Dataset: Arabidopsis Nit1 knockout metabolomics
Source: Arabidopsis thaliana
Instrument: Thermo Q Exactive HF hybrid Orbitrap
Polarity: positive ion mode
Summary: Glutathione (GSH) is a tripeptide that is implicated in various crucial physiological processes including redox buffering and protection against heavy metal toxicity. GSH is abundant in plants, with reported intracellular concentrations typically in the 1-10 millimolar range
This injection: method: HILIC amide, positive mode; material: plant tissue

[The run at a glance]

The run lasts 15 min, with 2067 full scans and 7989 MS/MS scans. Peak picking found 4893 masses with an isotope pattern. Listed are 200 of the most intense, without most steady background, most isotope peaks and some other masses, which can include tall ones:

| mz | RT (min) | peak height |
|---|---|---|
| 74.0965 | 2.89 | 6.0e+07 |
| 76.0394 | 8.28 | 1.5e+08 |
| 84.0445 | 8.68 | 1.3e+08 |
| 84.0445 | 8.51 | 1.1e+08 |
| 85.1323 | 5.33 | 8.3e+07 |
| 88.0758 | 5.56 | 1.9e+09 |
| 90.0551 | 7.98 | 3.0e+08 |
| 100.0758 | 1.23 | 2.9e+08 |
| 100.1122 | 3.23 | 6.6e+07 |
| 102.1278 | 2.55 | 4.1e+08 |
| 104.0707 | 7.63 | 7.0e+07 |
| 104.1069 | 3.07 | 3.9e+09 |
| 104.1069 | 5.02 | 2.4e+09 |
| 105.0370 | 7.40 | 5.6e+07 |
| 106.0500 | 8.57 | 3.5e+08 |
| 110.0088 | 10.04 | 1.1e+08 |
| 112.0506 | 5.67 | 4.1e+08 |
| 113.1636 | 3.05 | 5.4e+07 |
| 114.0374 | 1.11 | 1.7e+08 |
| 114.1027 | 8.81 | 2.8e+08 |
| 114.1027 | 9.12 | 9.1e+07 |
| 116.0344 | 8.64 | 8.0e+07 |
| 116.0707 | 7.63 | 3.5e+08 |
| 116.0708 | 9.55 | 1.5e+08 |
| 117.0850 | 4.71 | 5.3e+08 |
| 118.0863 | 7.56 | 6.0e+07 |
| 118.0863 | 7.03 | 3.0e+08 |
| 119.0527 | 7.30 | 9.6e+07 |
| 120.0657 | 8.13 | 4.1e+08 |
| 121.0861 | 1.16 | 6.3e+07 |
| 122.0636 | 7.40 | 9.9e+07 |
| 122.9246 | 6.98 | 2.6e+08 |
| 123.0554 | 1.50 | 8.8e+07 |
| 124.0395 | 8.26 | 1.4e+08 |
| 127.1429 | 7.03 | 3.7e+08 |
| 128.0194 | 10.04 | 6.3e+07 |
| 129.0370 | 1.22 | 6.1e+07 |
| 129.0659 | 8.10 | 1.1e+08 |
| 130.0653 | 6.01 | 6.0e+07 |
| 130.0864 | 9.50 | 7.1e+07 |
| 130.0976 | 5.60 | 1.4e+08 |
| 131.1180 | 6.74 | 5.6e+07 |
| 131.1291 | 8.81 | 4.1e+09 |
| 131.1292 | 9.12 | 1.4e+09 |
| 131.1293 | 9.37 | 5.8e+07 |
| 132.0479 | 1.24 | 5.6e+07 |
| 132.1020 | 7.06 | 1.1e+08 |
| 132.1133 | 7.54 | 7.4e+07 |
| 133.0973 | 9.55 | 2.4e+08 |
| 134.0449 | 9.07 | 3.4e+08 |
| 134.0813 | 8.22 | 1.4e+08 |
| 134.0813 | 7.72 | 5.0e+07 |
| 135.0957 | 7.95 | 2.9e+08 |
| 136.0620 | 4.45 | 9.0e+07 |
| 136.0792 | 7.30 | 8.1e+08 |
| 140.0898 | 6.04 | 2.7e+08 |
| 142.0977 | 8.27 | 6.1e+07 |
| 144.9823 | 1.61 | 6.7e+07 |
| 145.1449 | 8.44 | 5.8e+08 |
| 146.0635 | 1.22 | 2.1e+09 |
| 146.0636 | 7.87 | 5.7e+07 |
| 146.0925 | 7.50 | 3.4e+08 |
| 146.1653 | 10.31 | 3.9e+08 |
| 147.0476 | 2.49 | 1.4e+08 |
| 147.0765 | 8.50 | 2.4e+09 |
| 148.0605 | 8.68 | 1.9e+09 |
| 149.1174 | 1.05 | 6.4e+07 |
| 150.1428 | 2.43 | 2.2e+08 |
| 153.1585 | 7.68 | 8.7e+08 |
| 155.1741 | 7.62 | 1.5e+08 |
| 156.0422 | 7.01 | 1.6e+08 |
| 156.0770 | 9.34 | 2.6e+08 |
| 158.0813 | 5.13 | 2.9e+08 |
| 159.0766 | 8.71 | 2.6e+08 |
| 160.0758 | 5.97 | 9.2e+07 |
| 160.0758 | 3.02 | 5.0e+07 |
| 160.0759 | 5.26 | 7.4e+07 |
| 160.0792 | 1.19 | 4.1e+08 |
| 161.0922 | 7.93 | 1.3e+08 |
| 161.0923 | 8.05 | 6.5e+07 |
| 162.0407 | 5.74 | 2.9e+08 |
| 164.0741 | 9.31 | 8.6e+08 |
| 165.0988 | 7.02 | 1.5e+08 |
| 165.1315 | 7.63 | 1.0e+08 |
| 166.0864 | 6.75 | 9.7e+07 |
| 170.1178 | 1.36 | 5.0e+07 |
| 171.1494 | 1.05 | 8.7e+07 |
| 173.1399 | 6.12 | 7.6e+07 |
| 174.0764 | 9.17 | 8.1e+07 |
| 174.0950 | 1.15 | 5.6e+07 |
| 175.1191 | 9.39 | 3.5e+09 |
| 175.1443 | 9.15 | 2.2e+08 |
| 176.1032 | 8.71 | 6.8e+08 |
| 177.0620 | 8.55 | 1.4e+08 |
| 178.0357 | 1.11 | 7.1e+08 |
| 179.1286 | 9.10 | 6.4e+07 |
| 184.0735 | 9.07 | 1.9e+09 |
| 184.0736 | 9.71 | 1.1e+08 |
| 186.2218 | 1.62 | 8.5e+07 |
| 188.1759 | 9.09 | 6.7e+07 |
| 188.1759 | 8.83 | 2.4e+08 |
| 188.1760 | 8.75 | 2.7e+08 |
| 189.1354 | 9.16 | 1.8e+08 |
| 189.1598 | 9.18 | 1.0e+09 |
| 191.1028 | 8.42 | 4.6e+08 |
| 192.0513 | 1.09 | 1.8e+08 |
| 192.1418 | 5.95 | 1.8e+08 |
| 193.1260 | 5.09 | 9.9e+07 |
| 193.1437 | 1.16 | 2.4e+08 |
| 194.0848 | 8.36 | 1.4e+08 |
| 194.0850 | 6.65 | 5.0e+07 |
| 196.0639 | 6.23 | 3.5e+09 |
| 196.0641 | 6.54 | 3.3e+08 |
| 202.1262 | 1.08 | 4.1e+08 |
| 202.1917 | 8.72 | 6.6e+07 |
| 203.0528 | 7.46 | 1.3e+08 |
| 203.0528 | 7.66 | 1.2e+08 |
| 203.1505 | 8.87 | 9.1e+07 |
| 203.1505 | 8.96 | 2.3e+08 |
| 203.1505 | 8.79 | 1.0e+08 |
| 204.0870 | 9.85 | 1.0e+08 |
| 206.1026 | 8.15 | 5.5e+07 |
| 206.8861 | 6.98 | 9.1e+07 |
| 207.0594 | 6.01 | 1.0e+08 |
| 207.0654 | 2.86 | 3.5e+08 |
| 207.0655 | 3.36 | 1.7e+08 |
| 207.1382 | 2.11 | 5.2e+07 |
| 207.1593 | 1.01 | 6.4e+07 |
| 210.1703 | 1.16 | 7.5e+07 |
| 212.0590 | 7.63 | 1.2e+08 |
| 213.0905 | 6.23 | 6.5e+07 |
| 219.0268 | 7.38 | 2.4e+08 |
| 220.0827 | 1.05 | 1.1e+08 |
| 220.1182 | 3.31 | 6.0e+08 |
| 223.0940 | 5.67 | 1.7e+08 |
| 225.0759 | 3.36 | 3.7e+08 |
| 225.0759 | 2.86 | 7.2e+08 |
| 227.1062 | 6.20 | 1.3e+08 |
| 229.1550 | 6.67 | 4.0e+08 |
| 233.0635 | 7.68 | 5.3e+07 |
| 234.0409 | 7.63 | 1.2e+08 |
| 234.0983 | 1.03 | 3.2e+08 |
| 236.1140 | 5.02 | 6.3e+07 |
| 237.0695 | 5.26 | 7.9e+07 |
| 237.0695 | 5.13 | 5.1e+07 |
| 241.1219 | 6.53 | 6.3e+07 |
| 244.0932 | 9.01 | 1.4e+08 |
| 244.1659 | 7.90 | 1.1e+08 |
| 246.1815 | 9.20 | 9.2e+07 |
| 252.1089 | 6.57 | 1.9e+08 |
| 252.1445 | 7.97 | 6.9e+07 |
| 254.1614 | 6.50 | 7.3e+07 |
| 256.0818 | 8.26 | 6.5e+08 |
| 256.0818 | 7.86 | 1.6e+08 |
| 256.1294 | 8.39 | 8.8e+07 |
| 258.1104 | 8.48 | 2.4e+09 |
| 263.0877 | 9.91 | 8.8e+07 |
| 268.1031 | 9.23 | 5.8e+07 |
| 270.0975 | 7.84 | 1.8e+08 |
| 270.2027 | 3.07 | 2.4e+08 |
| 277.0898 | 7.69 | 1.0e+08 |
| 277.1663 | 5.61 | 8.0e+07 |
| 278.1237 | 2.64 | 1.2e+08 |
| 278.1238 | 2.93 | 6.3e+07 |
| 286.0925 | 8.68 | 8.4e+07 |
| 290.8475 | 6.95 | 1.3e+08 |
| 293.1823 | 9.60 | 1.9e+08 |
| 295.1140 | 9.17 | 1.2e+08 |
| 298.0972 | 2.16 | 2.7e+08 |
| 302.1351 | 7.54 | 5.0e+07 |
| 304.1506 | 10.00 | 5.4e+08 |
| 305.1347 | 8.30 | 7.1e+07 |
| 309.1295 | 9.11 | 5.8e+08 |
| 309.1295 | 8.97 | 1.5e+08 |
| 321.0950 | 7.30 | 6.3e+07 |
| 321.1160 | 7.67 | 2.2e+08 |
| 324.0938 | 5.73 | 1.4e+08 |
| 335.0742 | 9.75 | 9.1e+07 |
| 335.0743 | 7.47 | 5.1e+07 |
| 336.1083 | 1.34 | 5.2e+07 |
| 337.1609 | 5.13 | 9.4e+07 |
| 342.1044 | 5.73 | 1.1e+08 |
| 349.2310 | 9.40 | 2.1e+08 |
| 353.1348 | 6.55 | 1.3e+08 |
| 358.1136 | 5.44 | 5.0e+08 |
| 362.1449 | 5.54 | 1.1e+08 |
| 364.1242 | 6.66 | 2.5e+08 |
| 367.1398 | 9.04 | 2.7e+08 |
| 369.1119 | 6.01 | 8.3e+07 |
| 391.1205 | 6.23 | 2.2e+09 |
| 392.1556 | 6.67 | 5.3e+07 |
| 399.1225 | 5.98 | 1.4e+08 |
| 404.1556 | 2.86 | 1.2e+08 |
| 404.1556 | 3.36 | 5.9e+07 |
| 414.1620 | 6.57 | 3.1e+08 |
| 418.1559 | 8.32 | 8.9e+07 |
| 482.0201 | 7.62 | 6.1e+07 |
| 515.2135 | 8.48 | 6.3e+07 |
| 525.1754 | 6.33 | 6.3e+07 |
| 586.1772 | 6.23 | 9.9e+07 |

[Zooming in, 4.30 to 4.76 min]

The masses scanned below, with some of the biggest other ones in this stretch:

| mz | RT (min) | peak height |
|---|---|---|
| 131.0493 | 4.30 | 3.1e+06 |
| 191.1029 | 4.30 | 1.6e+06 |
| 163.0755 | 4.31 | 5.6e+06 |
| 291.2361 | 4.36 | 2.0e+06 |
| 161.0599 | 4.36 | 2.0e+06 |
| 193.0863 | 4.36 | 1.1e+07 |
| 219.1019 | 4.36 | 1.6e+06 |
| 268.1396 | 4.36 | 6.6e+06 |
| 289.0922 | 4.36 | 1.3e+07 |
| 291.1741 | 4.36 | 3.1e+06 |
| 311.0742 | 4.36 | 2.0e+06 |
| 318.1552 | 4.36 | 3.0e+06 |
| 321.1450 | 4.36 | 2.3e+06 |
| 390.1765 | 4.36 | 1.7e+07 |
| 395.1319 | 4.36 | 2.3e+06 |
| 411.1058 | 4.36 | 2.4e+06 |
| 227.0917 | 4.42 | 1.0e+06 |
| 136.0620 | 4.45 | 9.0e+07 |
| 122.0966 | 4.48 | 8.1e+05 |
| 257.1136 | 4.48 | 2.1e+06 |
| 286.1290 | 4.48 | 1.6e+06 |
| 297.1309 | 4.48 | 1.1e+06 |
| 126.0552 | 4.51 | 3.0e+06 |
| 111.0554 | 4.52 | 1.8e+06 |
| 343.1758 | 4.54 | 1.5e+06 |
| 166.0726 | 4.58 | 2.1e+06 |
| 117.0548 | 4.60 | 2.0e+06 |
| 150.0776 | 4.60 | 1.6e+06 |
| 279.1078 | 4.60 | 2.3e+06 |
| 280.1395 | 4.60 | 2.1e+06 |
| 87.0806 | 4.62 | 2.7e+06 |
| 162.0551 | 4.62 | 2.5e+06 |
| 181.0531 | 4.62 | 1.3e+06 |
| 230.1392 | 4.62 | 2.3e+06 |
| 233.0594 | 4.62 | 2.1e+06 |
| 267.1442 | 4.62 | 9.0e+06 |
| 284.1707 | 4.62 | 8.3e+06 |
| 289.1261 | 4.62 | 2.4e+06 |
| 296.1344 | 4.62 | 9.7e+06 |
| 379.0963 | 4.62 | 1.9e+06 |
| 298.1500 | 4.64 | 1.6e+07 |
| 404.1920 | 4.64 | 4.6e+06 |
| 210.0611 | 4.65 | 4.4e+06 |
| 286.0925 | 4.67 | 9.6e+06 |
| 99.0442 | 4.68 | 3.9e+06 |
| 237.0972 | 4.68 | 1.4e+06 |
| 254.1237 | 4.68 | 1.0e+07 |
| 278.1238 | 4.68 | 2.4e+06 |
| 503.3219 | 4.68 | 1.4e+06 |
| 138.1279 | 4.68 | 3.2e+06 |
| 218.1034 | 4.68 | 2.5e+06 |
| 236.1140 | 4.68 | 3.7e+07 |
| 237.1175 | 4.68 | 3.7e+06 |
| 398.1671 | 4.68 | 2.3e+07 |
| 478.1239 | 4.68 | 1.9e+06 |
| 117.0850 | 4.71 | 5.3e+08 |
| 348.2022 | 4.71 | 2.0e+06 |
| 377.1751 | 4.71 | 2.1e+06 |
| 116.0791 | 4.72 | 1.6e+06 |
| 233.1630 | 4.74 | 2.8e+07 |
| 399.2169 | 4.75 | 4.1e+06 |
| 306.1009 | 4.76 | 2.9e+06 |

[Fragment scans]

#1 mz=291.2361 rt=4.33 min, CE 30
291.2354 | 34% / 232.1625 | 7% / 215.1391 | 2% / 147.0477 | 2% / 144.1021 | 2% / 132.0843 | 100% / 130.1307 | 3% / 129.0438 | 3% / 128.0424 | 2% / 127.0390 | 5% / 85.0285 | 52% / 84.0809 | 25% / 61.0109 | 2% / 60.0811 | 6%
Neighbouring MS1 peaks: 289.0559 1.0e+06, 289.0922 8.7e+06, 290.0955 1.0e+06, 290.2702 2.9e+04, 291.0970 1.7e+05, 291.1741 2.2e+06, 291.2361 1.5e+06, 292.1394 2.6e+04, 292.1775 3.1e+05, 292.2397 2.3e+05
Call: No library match. No confident formula. Small ions: 85.0285 C4H5O2+, 84.0809 C5H10N+, 60.0811 C3H10N+. Commonly read as 85.0285 (the acylcarnitine marker), 84.0809 (lysine or pipecolate immonium), though other structures fit. The spectrum may be mixed.

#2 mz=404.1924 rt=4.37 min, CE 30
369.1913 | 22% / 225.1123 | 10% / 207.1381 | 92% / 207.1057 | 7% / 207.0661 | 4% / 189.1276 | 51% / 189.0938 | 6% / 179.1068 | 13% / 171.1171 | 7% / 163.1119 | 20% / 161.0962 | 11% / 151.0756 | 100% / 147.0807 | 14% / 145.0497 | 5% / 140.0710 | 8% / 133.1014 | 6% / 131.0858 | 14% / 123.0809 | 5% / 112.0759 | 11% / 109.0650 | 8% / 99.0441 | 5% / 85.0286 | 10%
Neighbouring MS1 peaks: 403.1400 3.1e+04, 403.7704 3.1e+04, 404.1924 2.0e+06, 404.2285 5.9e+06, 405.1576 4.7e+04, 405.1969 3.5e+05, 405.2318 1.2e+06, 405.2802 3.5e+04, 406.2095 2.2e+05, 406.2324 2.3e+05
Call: C18H30NO9+; most likely C18H26O9 as [M+NH4]+. No structure assigned. The spectrum may be mixed.
Fragment ions:
225.1123: C12H17O4+
207.1381: C13H19O2+
207.0661: C11H11O4+
189.1276: C13H17O+
179.1068: C11H15O2+
171.1171: C13H15+
163.1119: C11H15O+
161.0962: C11H13O+
151.0756: C9H11O2+
147.0807: C10H11O+
145.0497: C6H9O4+
133.1014: C10H13+
131.0858: C10H11+
123.0809: C8H11O+
109.0650: C7H9O+
99.0441: C5H7O2+
85.0286: C4H5O2+

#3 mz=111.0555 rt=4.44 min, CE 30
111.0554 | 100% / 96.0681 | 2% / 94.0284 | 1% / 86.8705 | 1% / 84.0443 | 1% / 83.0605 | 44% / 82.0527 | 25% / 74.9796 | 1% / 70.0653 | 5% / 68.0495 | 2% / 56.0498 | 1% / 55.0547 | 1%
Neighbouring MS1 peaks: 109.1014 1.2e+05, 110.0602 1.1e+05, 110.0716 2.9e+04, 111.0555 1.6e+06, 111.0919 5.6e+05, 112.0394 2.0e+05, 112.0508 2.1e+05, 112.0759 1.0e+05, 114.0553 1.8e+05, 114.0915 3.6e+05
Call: Likely Imidazole-4-acetaldehyde, O=CCc1c[nH]cn1 (C5H6N2O, [M+H]+). Class: Azoles.
Ranked candidates for C5H6N2O [M+H]+:
Imidazole-4-acetaldehyde, O=CCc1c[nH]cn1, p=0.73
none of these, p=0.27
Fragment ions:
111.0554: C5H7N2O+ (precursor)
83.0605: C4H7N2+
68.0495: C4H6N+

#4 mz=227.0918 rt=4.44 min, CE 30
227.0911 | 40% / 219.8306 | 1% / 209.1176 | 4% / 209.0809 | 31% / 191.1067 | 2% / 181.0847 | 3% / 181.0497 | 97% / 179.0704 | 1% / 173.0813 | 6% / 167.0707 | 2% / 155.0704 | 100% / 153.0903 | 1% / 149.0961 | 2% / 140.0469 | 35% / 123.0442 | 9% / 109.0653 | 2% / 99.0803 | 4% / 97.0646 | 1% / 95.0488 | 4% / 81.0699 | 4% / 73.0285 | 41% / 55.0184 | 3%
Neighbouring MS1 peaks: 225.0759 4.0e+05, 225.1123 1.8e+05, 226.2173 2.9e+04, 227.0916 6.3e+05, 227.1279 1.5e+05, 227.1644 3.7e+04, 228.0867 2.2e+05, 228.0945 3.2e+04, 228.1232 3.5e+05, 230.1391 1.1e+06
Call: Likely COc1cc(C(=O)CCO)cc(OC)c1O (C11H14O5, [M+H]+).
Ranked candidates for C11H14O5 [M+H]+:
COc1cc(C(=O)CCO)cc(OC)c1O, p=0.73
none of these, p=0.27
Fragment ions:
227.0911: C11H15O5+ (precursor)
209.0809: C11H13O4+
181.0497: C9H9O4+
173.0813: C8H13O4+
155.0704: C8H11O3+
140.0469: C7H8O3+•
123.0442: C7H7O2+
73.0285: C3H5O2+

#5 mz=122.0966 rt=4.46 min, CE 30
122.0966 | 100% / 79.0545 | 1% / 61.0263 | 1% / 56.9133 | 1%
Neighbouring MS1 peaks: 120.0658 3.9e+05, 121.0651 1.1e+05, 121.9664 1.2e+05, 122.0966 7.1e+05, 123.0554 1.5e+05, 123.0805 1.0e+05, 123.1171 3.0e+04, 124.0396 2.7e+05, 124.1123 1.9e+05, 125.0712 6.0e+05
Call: Ion formula C8H12N+; adduct and structure open.

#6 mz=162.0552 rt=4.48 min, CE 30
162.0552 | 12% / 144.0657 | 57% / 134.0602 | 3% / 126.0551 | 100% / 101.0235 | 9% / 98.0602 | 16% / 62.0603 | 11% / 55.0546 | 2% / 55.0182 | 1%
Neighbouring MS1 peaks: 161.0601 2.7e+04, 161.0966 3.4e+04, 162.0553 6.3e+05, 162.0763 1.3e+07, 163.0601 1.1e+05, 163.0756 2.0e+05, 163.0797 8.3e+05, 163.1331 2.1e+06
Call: Ion formula C9H8NO2+; adduct and structure open. The spectrum may be mixed.

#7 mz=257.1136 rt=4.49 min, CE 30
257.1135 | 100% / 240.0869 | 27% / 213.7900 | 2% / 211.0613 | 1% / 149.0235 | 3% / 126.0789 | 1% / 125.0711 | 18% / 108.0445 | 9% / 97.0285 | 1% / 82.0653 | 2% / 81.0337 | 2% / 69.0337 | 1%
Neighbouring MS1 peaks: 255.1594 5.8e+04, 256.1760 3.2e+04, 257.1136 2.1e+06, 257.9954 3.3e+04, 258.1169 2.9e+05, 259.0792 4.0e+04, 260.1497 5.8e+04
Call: [M+H]+ of C11H16N2O5; best candidate, uncertain: 1-(beta-Ribofuranosyl)-1,4-dihydronicotinamide, NC(=O)C1=CN(C2OC(CO)C(O)C2O)C=CC1.
Ranked candidates for C11H16N2O5 [M+H]+:
1-(beta-Ribofuranosyl)-1,4-dihydronicotinamide, NC(=O)C1=CN(C2OC(CO)C(O)C2O)C=CC1, p=0.59
NC(=O)C1=CN(C2(O)COC(CO)C2O)C=CC1, p=0.03
none of these, p=0.38
Fragment ions:
257.1135: C11H17N2O5+ (precursor)
240.0869: C11H14NO5+
149.0235: C8H5O3+
125.0711: C6H9N2O+
108.0445: C6H6NO+
97.0285: C5H5O2+
82.0653: C5H8N+
81.0337: C5H5O+

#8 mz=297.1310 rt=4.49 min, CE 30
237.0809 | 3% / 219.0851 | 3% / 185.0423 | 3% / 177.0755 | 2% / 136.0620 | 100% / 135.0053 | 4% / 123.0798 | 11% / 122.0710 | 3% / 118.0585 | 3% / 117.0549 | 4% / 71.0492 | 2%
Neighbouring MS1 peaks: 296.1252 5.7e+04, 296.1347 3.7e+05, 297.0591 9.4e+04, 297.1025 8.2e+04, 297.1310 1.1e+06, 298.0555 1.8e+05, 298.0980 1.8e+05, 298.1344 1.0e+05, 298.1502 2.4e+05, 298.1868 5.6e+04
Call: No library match. Ranked ion formulas (unconfirmed): C11H17N6O4+, score 0.76. Top candidate: [M+H]+ of C11H16N6O4. Small ions: 136.0620 C5H6N5+. Commonly read as 136.0620 (protonated adenine), though other structures fit.

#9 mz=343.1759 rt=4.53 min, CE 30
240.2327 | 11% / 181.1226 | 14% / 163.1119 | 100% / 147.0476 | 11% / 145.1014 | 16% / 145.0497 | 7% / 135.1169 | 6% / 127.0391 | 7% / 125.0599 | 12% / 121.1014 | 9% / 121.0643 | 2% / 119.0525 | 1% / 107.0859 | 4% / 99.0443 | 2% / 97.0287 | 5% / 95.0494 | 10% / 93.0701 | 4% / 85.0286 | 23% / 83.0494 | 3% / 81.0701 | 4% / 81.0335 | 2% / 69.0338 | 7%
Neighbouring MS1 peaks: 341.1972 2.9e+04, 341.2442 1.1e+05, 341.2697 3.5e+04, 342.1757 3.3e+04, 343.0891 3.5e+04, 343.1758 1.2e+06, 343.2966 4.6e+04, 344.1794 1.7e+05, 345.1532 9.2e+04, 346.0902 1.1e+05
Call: C17H27O7+; most likely C17H26O7 as [M+H]+. No structure assigned.
Ranked candidates for C17H26O7 [M+H]+:
Jasmolone glucoside, CCC=CCC1=C(C)C(OC2OC(CO)C(O)C(O)C2O)CC1=O, p=0.13
none of these, p=0.87
Fragment ions:
181.1226: C11H17O2+
163.1119: C11H15O+
145.1014: C11H13+
145.0497: C6H9O4+
135.1169: C10H15+
127.0391: C6H7O3+
125.0599: C7H9O2+
121.1014: C9H13+
97.0287: C5H5O2+
95.0494: C6H7O+
93.0701: C7H9+
85.0286: C4H5O2+
81.0701: C6H9+
69.0338: C4H5O+

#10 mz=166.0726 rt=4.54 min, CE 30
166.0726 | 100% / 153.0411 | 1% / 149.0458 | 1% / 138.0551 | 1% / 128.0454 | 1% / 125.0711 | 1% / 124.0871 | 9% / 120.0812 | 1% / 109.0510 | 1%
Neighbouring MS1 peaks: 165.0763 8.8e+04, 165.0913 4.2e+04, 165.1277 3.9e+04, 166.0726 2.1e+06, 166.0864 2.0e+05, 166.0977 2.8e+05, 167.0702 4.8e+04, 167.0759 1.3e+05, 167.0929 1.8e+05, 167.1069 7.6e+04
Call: Tentative composition C6H8N5O+.

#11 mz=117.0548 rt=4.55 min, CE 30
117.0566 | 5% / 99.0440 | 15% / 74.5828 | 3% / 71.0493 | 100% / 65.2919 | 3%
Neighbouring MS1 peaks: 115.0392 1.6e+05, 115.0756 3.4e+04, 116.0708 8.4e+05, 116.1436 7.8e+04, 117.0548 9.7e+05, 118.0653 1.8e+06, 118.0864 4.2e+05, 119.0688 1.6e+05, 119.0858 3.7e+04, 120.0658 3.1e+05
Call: C5H9O3+; most likely C5H8O3 as [M+H]+. No structure assigned.
Ranked candidates for C5H8O3 [M+H]+:
Levulinic acid, CC(=O)CCC(=O)O, p=0.30
2-Oxopentanoic acid, CCCC(=O)C(=O)O, p=0.07
alpha-Ketoisovaleric acid, CC(C)C(=O)C(=O)O, p=0.05
5-oxopentanoate, O=CCCCC(=O)O, p=0.03
4-methyloxetane-2-carboxylic acid, CC1CC(C(=O)O)O1, p=0.03
none of these, p=0.52
Fragment ions:
99.0440: C5H7O2+
71.0493: C4H7O+

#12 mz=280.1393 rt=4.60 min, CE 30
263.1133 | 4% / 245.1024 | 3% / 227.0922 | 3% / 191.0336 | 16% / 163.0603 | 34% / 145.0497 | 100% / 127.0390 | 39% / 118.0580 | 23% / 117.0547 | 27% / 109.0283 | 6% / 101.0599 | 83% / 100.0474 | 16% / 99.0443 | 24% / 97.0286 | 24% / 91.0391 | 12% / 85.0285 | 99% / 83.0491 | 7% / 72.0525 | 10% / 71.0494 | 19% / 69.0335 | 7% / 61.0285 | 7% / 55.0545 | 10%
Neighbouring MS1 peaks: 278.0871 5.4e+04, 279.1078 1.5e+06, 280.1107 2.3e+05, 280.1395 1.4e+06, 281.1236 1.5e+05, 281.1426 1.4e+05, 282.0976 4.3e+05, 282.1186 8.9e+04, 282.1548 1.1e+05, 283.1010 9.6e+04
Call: C11H22NO7+; most likely C11H18O7 as [M+NH4]+. No structure assigned.
Fragment ions:
163.0603: C6H11O5+
145.0497: C6H9O4+
127.0390: C6H7O3+
117.0547: C5H9O3+
109.0283: C6H5O2+
101.0599: C5H9O2+
99.0443: C5H7O2+
97.0286: C5H5O2+
91.0391: C3H7O3+
85.0285: C4H5O2+
83.0491: C5H7O+
71.0494: C4H7O+
69.0335: C4H5O+
61.0285: C2H5O2+
55.0545: C4H7+

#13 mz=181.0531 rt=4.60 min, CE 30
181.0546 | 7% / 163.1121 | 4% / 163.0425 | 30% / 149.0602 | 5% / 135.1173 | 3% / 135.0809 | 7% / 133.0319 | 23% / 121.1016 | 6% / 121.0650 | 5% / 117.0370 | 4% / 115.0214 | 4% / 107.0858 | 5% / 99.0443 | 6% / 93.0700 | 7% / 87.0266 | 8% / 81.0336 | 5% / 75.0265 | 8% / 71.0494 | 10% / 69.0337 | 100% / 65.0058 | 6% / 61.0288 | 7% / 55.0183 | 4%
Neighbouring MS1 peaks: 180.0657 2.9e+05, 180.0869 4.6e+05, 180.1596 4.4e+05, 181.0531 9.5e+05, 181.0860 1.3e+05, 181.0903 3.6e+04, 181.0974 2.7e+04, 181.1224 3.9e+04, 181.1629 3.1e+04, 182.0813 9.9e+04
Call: C6H13O4S+; most likely C6H12O4S as [M+H]+. No structure assigned.
Ranked candidates for C6H12O4S [M+H]+:
C[S+]([O-])C=CC(O)C(O)CO (in silico), p=0.07
5-(hydroxymethyl)-3-methylsulfanyloxolane-2,4-diol, CSC1C(O)OC(CO)C1O, p=0.04
2-(hydroxymethyl)-4-methylsulfanyloxolane-3,4-diol, CSC1(O)COC(CO)C1O, p=0.03
none of these, p=0.86
Fragment ions:
181.0546: C6H13O4S+ (precursor)
163.0425: C6H11O3S+
133.0319: C5H9O2S+
117.0370: C5H9OS+
115.0214: C5H7OS+
99.0443: C5H7O2+
87.0266: C4H7S+
81.0336: C5H5O+
75.0265: C3H7S+
71.0494: C4H7O+
69.0337: C4H5O+
65.0058: CH5OS+
61.0288: C2H5O2+
55.0183: C3H3O+

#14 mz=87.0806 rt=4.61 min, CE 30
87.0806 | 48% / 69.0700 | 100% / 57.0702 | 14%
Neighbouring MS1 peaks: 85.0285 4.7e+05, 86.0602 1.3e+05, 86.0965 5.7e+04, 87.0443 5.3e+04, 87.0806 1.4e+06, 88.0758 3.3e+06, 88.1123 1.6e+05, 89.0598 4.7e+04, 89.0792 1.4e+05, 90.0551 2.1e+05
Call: C5H11O+; most likely C5H10O as [M+H]+. No structure assigned.
Ranked candidates for C5H10O [M+H]+:
Isoprenol, C=C(C)CCO, p=0.10
Pentanal, CCCCC=O, p=0.07
2-methylbutanal, CCC(C)C=O, p=0.05
none of these, p=0.78
Fragment ions:
87.0806: C5H11O+ (precursor)
69.0700: C5H9+
57.0702: C4H9+

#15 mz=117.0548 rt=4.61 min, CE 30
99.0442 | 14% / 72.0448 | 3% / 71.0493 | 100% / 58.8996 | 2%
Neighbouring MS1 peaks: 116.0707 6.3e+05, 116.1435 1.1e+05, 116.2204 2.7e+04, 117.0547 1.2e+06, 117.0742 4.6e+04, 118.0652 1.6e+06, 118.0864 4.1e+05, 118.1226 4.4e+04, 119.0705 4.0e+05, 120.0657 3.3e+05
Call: Ion formula C5H9O3+; adduct and structure open.
Ranked candidates for C5H8O3 [M+H]+:
Levulinic acid, CC(=O)CCC(=O)O, p=0.16
4-methyloxetane-2-carboxylic acid, CC1CC(C(=O)O)O1, p=0.08
2-hydroxy-5-methyloxolan-3-one, CC1CC(=O)C(O)O1, p=0.04
4-hydroxy-5-methyloxolan-3-one, CC1OCC(=O)C1O, p=0.03
4-hydroxy-3,4-dimethyloxetan-2-one, CC1C(=O)OC1(C)O, p=0.03
none of these, p=0.66
Fragment ions:
99.0442: C5H7O2+
71.0493: C4H7O+

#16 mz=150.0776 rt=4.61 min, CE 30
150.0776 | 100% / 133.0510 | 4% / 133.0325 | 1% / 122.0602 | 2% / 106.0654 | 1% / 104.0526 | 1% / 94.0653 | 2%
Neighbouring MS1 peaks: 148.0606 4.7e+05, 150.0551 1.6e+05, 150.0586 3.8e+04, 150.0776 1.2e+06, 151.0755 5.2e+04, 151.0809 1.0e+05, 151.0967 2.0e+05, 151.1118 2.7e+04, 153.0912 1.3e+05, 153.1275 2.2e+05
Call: C6H8N5+; most likely C6H7N5 as [M+H]+. No structure assigned.

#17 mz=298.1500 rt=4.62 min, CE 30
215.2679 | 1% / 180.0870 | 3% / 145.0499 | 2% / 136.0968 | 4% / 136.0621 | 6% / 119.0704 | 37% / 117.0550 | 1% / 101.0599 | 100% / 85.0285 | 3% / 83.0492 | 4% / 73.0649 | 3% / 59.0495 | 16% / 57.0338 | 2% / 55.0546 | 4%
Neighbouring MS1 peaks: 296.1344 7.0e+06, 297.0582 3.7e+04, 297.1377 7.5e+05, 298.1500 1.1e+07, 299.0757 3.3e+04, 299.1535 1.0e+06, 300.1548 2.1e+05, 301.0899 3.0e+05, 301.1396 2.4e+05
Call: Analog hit: 2-methylidene-4-[(2R,3R,4S,5S,6R)-3,4,5-trihydroxy-6-(hydroxymethyl)oxan-2-yl]oxybutanoic acid | C=C(CCOC1OC(CO)C(O)C(O)C1O)C(=O)O | [M+NH4]+ | delta +2.0157 | +H2. Likely C11H20O8, observed as [M+NH4]+. The scaffold is a hypothesis.
Fragment ions:
145.0499: C6H9O4+
136.0968: C5H14NO3+
119.0704: C5H11O3+
117.0550: C5H9O3+
101.0599: C5H9O2+
85.0285: C4H5O2+
83.0492: C5H7O+
73.0649: C4H9O+
59.0495: C3H7O+
55.0546: C4H7+

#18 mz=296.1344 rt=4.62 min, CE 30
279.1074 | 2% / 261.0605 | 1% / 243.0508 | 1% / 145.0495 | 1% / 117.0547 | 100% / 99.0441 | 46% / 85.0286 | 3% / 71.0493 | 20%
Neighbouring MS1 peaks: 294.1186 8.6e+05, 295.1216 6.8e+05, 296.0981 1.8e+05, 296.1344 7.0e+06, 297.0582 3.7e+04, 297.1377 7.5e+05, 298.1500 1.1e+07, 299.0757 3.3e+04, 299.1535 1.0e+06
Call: Ion formula C11H22NO8+; adduct and structure open.
Fragment ions:
117.0547: C5H9O3+
99.0441: C5H7O2+
71.0493: C4H7O+

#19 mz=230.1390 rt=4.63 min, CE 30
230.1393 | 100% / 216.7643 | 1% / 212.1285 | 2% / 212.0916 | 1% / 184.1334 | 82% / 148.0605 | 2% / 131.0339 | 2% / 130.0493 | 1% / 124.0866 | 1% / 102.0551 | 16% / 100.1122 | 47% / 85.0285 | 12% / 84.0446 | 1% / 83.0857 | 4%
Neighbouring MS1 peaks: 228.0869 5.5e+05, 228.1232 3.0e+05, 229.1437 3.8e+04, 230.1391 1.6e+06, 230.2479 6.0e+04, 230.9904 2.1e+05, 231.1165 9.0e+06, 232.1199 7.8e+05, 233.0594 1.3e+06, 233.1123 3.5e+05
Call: [M+H]+ of C11H19NO4; best candidate, uncertain: 2-(cyclohexylamino)pentanedioic acid, O=C(O)CCC(NC1CCCCC1)C(=O)O.
Ranked candidates for C11H19NO4 [M+H]+:
2-(cyclohexylamino)pentanedioic acid, O=C(O)CCC(NC1CCCCC1)C(=O)O, p=0.61
none of these, p=0.39
Fragment ions:
230.1393: C11H20NO4+ (precursor)
184.1334: C10H18NO2+
102.0551: C4H8NO2+
100.1122: C6H14N+
85.0285: C4H5O2+
83.0857: C6H11+

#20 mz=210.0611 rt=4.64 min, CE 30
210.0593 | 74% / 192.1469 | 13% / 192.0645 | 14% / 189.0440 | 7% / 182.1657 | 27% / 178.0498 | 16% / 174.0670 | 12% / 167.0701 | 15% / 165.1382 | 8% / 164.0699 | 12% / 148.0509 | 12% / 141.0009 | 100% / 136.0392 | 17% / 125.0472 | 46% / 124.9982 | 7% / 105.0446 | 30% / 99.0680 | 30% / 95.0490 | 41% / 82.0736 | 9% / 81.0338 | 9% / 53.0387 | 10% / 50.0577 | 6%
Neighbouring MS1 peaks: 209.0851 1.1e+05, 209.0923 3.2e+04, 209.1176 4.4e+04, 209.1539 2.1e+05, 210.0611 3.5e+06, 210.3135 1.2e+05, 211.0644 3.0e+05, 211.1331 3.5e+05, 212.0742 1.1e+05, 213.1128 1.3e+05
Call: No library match. No confident formula.

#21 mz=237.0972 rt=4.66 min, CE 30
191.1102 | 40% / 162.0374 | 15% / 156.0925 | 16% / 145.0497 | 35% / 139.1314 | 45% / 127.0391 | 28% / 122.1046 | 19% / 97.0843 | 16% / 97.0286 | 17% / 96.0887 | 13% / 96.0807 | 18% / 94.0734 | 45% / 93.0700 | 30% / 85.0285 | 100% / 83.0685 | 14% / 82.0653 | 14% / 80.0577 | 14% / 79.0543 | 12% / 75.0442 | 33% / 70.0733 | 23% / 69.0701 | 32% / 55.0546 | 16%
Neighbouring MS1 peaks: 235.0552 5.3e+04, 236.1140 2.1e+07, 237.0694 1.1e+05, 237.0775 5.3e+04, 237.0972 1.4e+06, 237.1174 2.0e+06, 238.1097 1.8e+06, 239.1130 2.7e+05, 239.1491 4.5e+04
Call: Ion formula C9H17O7+; adduct and structure open. This ion alone may not settle the call.
Fragment ions:
145.0497: C6H9O4+
127.0391: C6H7O3+
97.0286: C5H5O2+
93.0700: C7H9+
85.0285: C4H5O2+
79.0543: C6H7+
75.0442: C3H7O2+
69.0701: C5H9+
55.0546: C4H7+

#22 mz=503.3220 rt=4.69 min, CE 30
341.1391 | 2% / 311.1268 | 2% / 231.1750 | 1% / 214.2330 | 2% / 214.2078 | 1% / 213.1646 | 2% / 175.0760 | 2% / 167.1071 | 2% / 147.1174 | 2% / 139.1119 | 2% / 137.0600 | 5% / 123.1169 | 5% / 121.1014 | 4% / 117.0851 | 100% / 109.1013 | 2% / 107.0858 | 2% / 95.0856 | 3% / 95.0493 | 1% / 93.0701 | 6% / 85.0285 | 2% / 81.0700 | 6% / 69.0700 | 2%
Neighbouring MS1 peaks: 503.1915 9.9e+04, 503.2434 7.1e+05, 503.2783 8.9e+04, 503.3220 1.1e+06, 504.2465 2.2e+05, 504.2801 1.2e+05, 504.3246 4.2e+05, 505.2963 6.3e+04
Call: Ion formula C26H47O9+; adduct and structure open. This scan alone may not settle the call. Some main peaks are unassigned, so the spectrum may be mixed.

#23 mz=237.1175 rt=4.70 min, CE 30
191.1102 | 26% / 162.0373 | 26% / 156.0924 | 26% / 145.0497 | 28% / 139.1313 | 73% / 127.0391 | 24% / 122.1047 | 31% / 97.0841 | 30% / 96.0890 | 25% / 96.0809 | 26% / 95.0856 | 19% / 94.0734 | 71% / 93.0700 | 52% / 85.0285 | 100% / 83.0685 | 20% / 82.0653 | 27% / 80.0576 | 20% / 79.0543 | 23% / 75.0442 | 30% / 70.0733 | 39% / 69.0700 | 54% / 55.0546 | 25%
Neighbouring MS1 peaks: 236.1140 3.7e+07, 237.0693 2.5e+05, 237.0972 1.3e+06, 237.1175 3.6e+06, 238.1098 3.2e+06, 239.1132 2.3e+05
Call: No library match. No confident formula. Small ions: 96.0809 C6H10N+, 82.0653 C5H8N+, 75.0442 C3H7O2+, 69.0700 C5H9+, 55.0546 C4H7+.

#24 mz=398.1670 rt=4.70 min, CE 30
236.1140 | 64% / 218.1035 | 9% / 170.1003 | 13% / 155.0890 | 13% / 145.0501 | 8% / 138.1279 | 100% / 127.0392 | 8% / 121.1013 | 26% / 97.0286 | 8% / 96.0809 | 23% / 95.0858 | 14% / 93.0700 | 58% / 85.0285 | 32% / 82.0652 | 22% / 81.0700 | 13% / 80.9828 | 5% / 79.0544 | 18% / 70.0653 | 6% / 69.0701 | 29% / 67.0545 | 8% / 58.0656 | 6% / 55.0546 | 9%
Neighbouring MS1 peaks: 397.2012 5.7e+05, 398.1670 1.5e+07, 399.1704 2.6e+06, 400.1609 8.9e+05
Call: Tentatively 8-methylthiooctylglucosinolate, CSCCCCCCCCC(=NO)SC1OC(CO)C(O)C(O)C1O or a related isomer (C16H31NO6S2, [M+H]+).
Ranked candidates for C16H31NO6S2 [M+H]+:
8-methylthiooctylglucosinolate, CSCCCCCCCCC(=NO)SC1OC(CO)C(O)C(O)C1O, p=0.32
none of these, p=0.68
Fragment ions:
236.1140: C10H22NOS2+
218.1035: C10H20NS2+
170.1003: C9H16NS+
155.0890: C9H15S+
145.0501: C6H9O4+
138.1279: C9H16N+
127.0392: C6H7O3+
121.1013: C9H13+
97.0286: C5H5O2+
96.0809: C6H10N+
95.0858: C7H11+
93.0700: C7H9+
85.0285: C4H5O2+
82.0652: C5H8N+
81.0700: C6H9+
79.0544: C6H7+
70.0653: C4H8N+
69.0701: C5H9+
67.0545: C5H7+
58.0656: C3H8N+
55.0546: C4H7+

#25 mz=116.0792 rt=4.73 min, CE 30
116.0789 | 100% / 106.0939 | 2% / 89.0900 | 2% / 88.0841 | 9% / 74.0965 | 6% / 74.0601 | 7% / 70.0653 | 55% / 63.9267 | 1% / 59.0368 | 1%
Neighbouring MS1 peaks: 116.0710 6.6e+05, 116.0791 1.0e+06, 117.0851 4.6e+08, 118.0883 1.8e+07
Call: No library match. No confident formula. Neutral losses: CO to 88.0841.

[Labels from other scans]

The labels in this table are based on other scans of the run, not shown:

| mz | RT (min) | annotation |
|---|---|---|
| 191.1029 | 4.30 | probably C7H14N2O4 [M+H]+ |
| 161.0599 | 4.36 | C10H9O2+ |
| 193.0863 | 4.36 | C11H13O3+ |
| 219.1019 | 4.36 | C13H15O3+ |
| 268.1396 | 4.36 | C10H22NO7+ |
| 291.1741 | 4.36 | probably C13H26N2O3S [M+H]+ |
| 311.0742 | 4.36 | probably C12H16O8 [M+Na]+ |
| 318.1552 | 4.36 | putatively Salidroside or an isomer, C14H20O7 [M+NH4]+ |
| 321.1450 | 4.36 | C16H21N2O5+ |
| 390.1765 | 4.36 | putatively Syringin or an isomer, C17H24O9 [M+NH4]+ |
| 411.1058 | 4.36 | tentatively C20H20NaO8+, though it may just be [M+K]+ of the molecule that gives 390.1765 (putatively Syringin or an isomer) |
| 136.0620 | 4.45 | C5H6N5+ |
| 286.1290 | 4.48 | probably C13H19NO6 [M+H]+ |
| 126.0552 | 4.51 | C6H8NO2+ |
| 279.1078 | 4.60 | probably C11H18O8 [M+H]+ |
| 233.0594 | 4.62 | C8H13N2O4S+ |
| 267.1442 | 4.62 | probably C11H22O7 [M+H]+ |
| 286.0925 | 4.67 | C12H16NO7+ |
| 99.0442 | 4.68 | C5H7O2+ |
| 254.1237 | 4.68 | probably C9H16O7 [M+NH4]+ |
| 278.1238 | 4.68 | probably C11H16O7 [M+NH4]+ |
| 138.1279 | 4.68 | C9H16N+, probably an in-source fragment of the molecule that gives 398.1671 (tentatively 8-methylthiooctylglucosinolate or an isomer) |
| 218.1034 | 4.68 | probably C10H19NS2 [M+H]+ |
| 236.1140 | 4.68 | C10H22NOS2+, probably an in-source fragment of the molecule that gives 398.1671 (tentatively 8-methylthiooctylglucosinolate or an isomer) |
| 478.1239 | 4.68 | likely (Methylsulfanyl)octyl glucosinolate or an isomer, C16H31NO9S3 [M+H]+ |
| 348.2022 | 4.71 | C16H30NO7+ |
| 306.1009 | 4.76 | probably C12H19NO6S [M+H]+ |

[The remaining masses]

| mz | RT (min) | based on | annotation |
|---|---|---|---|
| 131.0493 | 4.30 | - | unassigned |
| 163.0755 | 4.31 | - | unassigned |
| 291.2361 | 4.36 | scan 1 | unassigned |
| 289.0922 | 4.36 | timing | probably [M+H]+ of the molecule that gives 311.0742 (C12H16O8) |
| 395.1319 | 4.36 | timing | probably [M+Na]+ of the molecule that gives 390.1765 (putatively Syringin or an isomer) |
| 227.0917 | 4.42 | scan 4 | likely COc1cc(C(=O)CCO)cc(OC)c1O, C11H14O5 [M+H]+ |
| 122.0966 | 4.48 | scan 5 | probably C8H12N+ |
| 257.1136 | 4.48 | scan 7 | tentatively 1-(beta-Ribofuranosyl)-1,4-dihydronicotinamide, C11H16N2O5 [M+H]+ |
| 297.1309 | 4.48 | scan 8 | unassigned |
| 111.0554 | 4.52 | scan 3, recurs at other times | likely Imidazole-4-acetaldehyde, C5H6N2O [M+H]+ (perhaps background, or a peak's tail) |
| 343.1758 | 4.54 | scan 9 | probably C17H26O7 [M+H]+ |
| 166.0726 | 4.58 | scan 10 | tentatively C6H8N5O+ |
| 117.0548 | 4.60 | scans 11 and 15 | probably C5H8O3 [M+H]+ |
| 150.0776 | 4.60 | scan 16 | probably C6H7N5 [M+H]+ |
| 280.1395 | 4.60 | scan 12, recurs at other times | probably C11H18O7 [M+NH4]+ (perhaps background, or a peak's tail) |
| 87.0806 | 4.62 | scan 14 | probably C5H10O [M+H]+ |
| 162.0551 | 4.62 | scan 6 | probably C9H8NO2+ (the spectrum may be mixed) |
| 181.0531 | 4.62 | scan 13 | probably C6H12O4S [M+H]+ |
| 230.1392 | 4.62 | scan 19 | tentatively 2-(cyclohexylamino)pentanedioic acid, C11H19NO4 [M+H]+ |
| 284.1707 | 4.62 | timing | probably [M+NH4]+ of the molecule that gives 267.1442 (C11H22O7) |
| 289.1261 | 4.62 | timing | probably [M+Na]+ of the molecule that gives 267.1442 (C11H22O7) |
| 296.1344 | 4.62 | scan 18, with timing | probably [M+NH4]+ of the molecule that gives 279.1078 (C11H18O8) |
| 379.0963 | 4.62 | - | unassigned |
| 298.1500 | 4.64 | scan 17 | probably C11H20O8 [M+NH4]+ |
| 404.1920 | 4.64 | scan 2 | probably C18H26O9 [M+NH4]+ (the spectrum may be mixed) |
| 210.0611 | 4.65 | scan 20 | unassigned |
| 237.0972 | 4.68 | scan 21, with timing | probably [M+H]+ of the molecule that gives 254.1237 (C9H16O7) |
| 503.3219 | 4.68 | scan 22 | probably C26H47O9+ (the spectrum may be mixed) |
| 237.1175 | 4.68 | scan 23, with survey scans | probably an isotope peak of 236.1140 |
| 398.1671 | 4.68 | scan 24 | tentatively 8-methylthiooctylglucosinolate or an isomer, C16H31NO6S2 [M+H]+ |
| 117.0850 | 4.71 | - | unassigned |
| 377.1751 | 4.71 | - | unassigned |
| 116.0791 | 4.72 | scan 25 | unassigned |
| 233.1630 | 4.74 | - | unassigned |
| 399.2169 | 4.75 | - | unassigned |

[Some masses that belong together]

- At 4.36 min, 2 masses probably come from one molecule, putatively Syringin or an isomer (C17H24O9): 390.1765 [M+NH4]+ and 395.1319 [M+Na]+.
- At 4.36 min, 2 masses probably come from one molecule, C12H16O8: 311.0742 [M+Na]+ and 289.0922 [M+H]+.
- At 4.60 min, 2 masses probably come from one molecule, C11H18O8: 279.1078 [M+H]+ and 296.1344 [M+NH4]+.
- At 4.62 min, 3 masses probably come from one molecule, C11H22O7: 267.1442 [M+H]+, 289.1261 [M+Na]+ and 284.1707 [M+NH4]+.
- At 4.68 min, 2 masses probably come from one molecule, C9H16O7: 254.1237 [M+NH4]+ and 237.0972 [M+H]+.
- At 4.68 min, 3 masses probably come from one molecule, tentatively 8-methylthiooctylglucosinolate or an isomer (C16H31NO6S2): 398.1671 [M+H]+, 138.1279 fragment and 236.1140 fragment.